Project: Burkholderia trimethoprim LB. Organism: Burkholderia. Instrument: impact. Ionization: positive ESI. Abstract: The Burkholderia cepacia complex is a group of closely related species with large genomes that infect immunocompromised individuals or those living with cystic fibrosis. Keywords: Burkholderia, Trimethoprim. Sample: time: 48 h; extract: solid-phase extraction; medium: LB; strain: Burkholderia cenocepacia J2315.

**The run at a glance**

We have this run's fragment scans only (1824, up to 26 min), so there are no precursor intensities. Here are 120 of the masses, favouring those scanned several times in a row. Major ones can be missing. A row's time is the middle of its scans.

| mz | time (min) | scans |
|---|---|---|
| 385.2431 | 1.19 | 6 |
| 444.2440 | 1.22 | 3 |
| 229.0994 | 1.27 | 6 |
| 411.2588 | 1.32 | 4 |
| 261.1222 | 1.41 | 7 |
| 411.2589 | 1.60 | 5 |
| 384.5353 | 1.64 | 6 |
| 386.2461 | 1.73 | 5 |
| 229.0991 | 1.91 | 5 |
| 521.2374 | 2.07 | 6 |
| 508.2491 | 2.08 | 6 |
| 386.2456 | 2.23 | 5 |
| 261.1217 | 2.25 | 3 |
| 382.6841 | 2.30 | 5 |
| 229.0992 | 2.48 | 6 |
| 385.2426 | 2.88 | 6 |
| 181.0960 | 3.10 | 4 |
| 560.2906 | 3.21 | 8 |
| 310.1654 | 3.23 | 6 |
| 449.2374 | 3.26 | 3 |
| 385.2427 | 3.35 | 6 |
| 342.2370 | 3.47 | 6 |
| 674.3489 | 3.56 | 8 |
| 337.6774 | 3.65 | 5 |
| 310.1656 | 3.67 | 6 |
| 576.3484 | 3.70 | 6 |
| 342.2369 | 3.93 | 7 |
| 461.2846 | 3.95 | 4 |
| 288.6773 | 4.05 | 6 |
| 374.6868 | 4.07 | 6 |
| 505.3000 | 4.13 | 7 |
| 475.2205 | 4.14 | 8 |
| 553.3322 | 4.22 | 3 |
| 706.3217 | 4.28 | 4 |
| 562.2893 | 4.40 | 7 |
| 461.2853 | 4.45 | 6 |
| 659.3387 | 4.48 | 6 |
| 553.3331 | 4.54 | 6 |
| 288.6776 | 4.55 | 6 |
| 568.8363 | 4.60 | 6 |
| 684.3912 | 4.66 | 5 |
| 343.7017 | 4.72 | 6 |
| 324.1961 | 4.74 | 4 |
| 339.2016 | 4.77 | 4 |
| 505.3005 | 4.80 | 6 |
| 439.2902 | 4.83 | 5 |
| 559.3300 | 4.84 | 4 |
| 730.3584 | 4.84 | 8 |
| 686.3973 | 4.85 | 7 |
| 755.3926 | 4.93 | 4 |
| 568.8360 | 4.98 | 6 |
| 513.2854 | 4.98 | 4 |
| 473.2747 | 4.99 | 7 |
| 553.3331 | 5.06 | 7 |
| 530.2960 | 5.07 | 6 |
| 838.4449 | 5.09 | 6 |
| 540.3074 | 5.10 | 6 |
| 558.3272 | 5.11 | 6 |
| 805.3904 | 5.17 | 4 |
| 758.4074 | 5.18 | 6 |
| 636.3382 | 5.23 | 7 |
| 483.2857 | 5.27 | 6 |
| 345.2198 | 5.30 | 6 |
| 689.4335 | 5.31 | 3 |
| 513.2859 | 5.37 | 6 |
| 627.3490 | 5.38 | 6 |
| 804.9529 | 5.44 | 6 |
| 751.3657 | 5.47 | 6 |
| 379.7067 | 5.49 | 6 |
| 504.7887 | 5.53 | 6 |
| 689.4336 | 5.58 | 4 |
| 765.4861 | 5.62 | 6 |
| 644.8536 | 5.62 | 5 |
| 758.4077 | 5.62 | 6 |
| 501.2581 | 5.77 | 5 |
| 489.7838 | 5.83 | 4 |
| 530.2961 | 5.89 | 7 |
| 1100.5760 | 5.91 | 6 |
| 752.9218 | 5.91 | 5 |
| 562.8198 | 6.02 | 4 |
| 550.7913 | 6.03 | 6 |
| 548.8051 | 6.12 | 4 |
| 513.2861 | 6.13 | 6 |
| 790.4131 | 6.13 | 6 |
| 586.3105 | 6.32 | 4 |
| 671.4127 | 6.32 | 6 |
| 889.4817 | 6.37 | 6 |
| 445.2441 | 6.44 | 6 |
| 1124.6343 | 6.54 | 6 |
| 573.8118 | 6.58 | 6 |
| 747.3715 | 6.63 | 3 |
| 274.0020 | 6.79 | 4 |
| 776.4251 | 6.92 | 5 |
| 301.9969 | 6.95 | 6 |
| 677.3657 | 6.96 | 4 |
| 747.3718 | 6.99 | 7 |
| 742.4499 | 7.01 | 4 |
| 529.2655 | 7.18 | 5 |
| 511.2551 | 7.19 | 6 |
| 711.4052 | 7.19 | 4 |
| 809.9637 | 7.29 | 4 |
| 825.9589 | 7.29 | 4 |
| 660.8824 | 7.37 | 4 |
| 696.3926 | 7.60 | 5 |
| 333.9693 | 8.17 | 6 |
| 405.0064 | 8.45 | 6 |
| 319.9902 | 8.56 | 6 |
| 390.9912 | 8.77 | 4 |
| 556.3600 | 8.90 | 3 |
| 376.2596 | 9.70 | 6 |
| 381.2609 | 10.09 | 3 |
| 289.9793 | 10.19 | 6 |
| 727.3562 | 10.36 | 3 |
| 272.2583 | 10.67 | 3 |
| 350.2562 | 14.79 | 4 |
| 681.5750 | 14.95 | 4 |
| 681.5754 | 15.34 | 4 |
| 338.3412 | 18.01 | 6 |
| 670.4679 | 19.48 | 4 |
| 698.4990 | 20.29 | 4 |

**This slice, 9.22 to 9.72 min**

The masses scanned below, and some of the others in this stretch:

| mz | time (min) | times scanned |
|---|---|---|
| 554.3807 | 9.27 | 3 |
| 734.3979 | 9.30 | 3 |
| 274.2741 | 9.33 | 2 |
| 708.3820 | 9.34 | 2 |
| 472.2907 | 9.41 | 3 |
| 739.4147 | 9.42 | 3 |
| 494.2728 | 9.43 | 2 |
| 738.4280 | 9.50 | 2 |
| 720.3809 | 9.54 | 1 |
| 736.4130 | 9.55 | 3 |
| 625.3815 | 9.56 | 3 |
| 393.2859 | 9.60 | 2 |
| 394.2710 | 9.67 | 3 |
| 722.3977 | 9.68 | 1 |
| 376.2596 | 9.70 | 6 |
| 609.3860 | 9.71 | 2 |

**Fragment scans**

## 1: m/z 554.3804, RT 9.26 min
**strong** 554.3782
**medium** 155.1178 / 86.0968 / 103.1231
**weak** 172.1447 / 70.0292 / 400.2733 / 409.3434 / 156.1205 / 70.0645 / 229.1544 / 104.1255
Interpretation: Candidate ion formulas, none certain: C29H52N3O7+, score 0.10. Fragments with one fitting formula: 103.1231 C5H15N2+, 86.0968 C5H12N+, 70.0645 C4H8N+, 70.0292 C3H4NO+. Often a marker: 86.0968 (leucine or isoleucine immonium); isomers are possible.

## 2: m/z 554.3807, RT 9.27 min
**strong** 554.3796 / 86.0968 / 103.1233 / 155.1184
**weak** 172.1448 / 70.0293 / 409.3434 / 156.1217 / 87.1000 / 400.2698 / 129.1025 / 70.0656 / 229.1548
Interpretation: Fragments with one fitting formula: 103.1233 C5H15N2+, 86.0968 C5H12N+, 70.0656 C4H8N+, 70.0293 C3H4NO+. Often a marker: 86.0968 (leucine or isoleucine immonium); isomers are possible.

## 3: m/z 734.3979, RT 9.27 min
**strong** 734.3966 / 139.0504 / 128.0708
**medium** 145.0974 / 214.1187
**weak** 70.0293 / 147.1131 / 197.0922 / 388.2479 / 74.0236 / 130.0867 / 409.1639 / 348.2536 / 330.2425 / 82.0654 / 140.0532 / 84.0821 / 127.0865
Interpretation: Fragments with one fitting formula: 84.0821 C5H10N+, 74.0236 C2H4NO2+, 70.0293 C3H4NO+.

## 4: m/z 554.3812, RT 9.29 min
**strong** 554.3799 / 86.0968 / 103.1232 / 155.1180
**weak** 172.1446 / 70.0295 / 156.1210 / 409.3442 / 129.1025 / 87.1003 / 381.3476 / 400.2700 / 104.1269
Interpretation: Fragments with one fitting formula: 103.1232 C5H15N2+, 86.0968 C5H12N+, 70.0295 C3H4NO+. Often a marker: 86.0968 (leucine or isoleucine immonium); isomers are possible.

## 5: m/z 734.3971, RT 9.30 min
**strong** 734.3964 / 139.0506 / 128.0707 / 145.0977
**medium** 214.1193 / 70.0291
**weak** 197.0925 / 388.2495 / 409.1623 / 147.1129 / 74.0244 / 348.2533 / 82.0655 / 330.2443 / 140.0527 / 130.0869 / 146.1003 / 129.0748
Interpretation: Fragments with one fitting formula: 82.0655 C5H8N+, 74.0244 C2H4NO2+, 70.0291 C3H4NO+.

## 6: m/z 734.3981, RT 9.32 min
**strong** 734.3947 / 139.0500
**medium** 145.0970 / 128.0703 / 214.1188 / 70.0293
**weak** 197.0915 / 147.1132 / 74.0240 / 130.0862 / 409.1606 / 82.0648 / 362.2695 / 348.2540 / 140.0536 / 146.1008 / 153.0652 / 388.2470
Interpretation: Fragments with one fitting formula: 74.0240 C2H4NO2+, 70.0293 C3H4NO+.

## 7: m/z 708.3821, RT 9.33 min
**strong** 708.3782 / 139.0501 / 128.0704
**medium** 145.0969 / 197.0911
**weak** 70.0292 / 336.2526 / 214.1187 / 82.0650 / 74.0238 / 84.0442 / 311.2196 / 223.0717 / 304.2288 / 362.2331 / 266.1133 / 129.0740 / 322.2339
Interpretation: Fragments with one fitting formula: 74.0238 C2H4NO2+, 70.0292 C3H4NO+.

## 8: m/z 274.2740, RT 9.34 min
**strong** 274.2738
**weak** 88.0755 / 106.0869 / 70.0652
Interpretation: The ion is C16H36NO2+. Estimated probability 1.00.
Peaks: m/z 70.0652 C4H8N+; m/z 88.0755 C4H10NO+ (loss of C12H26O); m/z 106.0869 C4H12NO2+ (loss of C12H24); m/z 274.2738 precursor

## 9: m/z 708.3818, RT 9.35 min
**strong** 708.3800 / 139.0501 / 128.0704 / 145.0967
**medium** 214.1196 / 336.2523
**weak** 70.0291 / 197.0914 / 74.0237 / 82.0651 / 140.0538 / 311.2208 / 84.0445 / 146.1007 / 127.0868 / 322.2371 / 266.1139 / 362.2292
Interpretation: Fragments with one fitting formula: 74.0237 C2H4NO2+, 70.0291 C3H4NO+.

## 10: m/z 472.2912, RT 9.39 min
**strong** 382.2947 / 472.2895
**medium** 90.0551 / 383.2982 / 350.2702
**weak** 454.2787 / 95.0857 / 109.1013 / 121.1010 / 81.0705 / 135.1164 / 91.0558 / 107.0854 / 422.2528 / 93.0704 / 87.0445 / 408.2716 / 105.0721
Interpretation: Ion C24H42NO8+, likely [M+H]+ of C24H41NO8; structure open. Estimated probability 0.83. Class: Carboxylic acids and derivatives.
Peaks: m/z 81.0705 C6H9+; m/z 87.0445 C4H7O2+; m/z 90.0551 C3H8NO2+; m/z 93.0704 C7H9+; m/z 95.0857 C7H11+; m/z 107.0854 C8H11+; m/z 109.1013 C8H13+; m/z 121.1010 C9H13+; m/z 135.1164 C10H15+; m/z 350.2702 C21H36NO3+ (loss of C3H6O5); m/z 382.2947 C22H40NO4+ (loss of C2H2O4); m/z 408.2716 C23H38NO5+ (loss of CH2O2 + H2O); m/z 422.2528 C23H36NO6+; m/z 454.2787 C24H40NO7+ (loss of H2O); m/z 472.2895 precursor

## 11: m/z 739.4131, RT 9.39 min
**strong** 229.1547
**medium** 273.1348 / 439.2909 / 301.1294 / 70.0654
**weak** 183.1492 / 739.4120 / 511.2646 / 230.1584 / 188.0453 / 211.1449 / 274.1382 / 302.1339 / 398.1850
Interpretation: Ion C37H55N8O8+, likely [M+H]+ of C37H54N8O8; structure open. Estimated probability 0.84. Class: Carboxylic acids and derivatives.
Peaks: m/z 70.0654 C4H8N+; m/z 188.0453 C9H6N3O2+; m/z 211.1449 C11H19N2O2+; m/z 739.4120 precursor

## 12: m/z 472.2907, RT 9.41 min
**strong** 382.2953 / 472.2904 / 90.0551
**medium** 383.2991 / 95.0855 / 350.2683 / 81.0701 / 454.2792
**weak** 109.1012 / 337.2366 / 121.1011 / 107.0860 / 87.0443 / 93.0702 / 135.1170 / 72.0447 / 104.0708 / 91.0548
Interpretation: Ion C24H42NO8+, likely [M+H]+ of C24H41NO8; structure open. Estimated probability 0.85. Class: Carboxylic acids and derivatives.
Peaks: m/z 72.0447 C3H6NO+; m/z 81.0701 C6H9+; m/z 87.0443 C4H7O2+; m/z 90.0551 C3H8NO2+; m/z 91.0548 C7H7+; m/z 93.0702 C7H9+; m/z 95.0855 C7H11+; m/z 104.0708 C4H10NO2+; m/z 107.0860 C8H11+; m/z 109.1012 C8H13+; m/z 121.1011 C9H13+; m/z 135.1170 C10H15+; m/z 337.2366 C20H33O4+ (loss of C4H9NO4); m/z 350.2683 C21H36NO3+ (loss of C3H6O5); m/z 382.2953 C22H40NO4+ (loss of C2H2O4); m/z 454.2792 C24H40NO7+ (loss of H2O); m/z 472.2904 precursor

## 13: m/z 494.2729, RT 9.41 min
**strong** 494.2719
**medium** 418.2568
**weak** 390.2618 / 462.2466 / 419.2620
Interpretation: Comes out with scan 10, and the two masses fit one molecule, C24H41NO8, as [M+H]+ there and [M+Na]+ here. The ion is then C24H41NNaO8+.
Peaks: m/z 462.2466 C23H37NNaO7+ (loss of CH4O); m/z 494.2719 precursor

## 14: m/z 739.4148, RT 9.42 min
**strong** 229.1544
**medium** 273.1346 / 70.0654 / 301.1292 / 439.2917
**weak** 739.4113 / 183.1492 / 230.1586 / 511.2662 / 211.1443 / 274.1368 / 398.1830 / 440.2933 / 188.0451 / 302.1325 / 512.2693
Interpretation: Ion C37H55N8O8+, likely [M+H]+ of C37H54N8O8; structure open. Estimated probability 0.84. Class: Carboxylic acids and derivatives.
Peaks: m/z 70.0654 C4H8N+; m/z 188.0451 C9H6N3O2+; m/z 211.1443 C11H19N2O2+; m/z 739.4113 precursor

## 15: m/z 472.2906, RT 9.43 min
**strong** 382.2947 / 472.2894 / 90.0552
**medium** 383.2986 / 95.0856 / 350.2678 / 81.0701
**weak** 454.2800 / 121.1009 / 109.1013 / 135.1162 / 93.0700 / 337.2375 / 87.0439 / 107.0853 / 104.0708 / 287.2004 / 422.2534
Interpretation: Ion C24H42NO8+, likely [M+H]+ of C24H41NO8; structure open. Estimated probability 0.85. Class: Carboxylic acids and derivatives.
Peaks: m/z 81.0701 C6H9+; m/z 87.0439 C4H7O2+; m/z 90.0552 C3H8NO2+; m/z 93.0700 C7H9+; m/z 95.0856 C7H11+; m/z 104.0708 C4H10NO2+; m/z 107.0853 C8H11+; m/z 109.1013 C8H13+; m/z 121.1009 C9H13+; m/z 135.1162 C10H15+; m/z 337.2375 C20H33O4+ (loss of C4H9NO4); m/z 350.2678 C21H36NO3+ (loss of C3H6O5); m/z 382.2947 C22H40NO4+ (loss of C2H2O4); m/z 422.2534 C23H36NO6+; m/z 454.2800 C24H40NO7+ (loss of H2O); m/z 472.2894 precursor

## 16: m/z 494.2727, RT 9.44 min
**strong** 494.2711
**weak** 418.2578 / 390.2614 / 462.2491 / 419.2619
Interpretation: Appears at about the same time as scan 10, and the two masses fit one molecule, C24H41NO8, as [M+H]+ there and [M+Na]+ here. That would make the ion C24H41NNaO8+.
Peaks: m/z 462.2491 C23H37NNaO7+ (loss of CH4O); m/z 494.2711 precursor

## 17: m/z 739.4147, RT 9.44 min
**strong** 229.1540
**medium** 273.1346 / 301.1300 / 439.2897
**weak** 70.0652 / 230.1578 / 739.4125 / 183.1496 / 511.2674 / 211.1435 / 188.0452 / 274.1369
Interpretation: Ion C37H55N8O8+, likely [M+H]+ of C37H54N8O8; structure open. Estimated probability 0.84. Class: Carboxylic acids and derivatives.
Peaks: m/z 70.0652 C4H8N+; m/z 188.0452 C9H6N3O2+; m/z 739.4125 precursor

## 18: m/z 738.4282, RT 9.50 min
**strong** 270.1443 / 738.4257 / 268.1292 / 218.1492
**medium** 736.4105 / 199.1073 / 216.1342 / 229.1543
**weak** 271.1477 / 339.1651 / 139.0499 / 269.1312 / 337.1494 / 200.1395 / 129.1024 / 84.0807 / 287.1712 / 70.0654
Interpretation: Fragments with one fitting formula: 84.0807 C5H10N+, 70.0654 C4H8N+.

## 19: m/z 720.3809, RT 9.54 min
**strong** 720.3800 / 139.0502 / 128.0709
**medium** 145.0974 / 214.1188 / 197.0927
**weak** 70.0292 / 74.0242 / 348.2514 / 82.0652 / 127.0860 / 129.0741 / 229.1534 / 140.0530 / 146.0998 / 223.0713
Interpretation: Fragments with one fitting formula: 74.0242 C2H4NO2+, 70.0292 C3H4NO+.

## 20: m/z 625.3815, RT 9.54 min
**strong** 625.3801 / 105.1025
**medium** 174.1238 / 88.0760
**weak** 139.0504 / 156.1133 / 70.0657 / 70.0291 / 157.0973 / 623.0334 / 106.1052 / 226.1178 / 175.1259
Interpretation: Fragments with one fitting formula: 105.1025 C4H13N2O+, 88.0760 C4H10NO+, 70.0657 C4H8N+, 70.0291 C3H4NO+.

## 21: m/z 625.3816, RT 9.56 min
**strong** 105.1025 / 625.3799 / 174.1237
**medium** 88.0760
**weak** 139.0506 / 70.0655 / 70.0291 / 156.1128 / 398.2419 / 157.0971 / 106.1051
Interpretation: Fragments with one fitting formula: 105.1025 C4H13N2O+, 88.0760 C4H10NO+, 70.0655 C4H8N+, 70.0291 C3H4NO+.

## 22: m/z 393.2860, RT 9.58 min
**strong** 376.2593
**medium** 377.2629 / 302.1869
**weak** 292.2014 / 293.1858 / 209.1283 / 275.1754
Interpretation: Tentatively CC(C)(C)C(=O)Nc1cc(NC(=O)C(C)(C)C)cc(NC(=O)C(C)(C)C)c1 (C21H33N3O3, [M+NH4]+). Estimated probability 0.67. Class: Benzene and substituted derivatives.
Peaks: m/z 209.1283 C11H17N2O2+ (loss of C10H20N2O); m/z 275.1754 C16H23N2O2+ (loss of C5H14N2O); m/z 292.2014 C16H26N3O2+ (loss of C5H11NO); m/z 293.1858 C16H25N2O3+ (loss of C5H12N2); m/z 376.2593 C21H34N3O3+ (loss of NH3)
Candidates for C21H33N3O3 [M+NH4]+, with the chance of each: CC(C)(C)C(=O)Nc1cc(NC(=O)C(C)(C)C)cc(NC(=O)C(C)(C)C)c1 (0.67); N-[3,5-bis(2-methylbutanoylamino)phenyl]-2-methylbutanamide, CCC(C)C(=O)Nc1cc(NC(=O)C(C)CC)cc(NC(=O)C(C)CC)c1 (0.05); something else (0.28)

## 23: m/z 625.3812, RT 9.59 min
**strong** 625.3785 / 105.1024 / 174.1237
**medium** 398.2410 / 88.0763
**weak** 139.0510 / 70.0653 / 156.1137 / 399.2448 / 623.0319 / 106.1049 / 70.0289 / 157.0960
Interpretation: Fragments with one fitting formula: 105.1024 C4H13N2O+, 88.0763 C4H10NO+, 70.0653 C4H8N+, 70.0289 C3H4NO+.

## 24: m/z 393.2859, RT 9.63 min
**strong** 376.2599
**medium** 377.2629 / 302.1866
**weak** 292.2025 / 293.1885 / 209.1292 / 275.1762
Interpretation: Tentatively CC(C)(C)C(=O)Nc1cc(NC(=O)C(C)(C)C)cc(NC(=O)C(C)(C)C)c1 (C21H33N3O3, [M+NH4]+). Estimated probability 0.67. Class: Benzene and substituted derivatives.
Peaks: m/z 209.1292 C11H17N2O2+ (loss of C10H20N2O); m/z 275.1762 C16H23N2O2+ (loss of C5H14N2O); m/z 292.2025 C16H26N3O2+ (loss of C5H11NO); m/z 376.2599 C21H34N3O3+ (loss of NH3)
Candidates for C21H33N3O3 [M+NH4]+, with the chance of each: CC(C)(C)C(=O)Nc1cc(NC(=O)C(C)(C)C)cc(NC(=O)C(C)(C)C)c1 (0.67); N-[3,5-bis(2-methylbutanoylamino)phenyl]-2-methylbutanamide, CCC(C)C(=O)Nc1cc(NC(=O)C(C)CC)cc(NC(=O)C(C)CC)c1 (0.05); something else (0.28)

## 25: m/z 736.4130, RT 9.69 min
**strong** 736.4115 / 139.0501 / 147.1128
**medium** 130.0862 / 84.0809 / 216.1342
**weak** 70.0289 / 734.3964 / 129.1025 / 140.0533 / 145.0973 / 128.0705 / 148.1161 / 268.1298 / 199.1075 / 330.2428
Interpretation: Fragments with one fitting formula: 84.0809 C5H10N+, 70.0289 C3H4NO+. Often a marker: 84.0809 (lysine or pipecolate immonium); isomers are possible.

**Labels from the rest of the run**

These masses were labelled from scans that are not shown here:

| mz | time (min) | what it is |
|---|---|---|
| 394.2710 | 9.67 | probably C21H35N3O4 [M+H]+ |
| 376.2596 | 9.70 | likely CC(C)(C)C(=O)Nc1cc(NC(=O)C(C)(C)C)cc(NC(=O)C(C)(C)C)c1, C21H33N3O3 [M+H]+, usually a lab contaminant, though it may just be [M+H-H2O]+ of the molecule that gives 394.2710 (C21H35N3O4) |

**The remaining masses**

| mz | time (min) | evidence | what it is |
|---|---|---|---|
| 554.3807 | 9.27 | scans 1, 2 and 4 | unknown |
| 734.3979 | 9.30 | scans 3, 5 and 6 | unknown |
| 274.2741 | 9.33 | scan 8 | C16H36NO2+ |
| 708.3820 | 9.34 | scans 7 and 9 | unknown |
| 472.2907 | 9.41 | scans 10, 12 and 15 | probably C24H41NO8 [M+H]+ |
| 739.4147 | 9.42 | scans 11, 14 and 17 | probably C37H54N8O8 [M+H]+ |
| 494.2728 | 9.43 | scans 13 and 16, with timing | probably [M+Na]+ of the molecule that gives 472.2907 (C24H41NO8) |
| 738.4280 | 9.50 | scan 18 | unknown |
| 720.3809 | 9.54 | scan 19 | unknown |
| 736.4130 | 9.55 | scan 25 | unknown |
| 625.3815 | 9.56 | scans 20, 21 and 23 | unknown |
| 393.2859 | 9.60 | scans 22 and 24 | tentatively CC(C)(C)C(=O)Nc1cc(NC(=O)C(C)(C)C)cc(NC(=O)C(C)(C)C)c1, C21H33N3O3 [M+NH4]+, usually a lab contaminant |
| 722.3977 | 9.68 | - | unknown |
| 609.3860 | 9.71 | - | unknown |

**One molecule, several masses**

- At 9.41 min, 2 masses probably come from one molecule, C24H41NO8: 472.2907 [M+H]+ and 494.2728 [M+Na]+.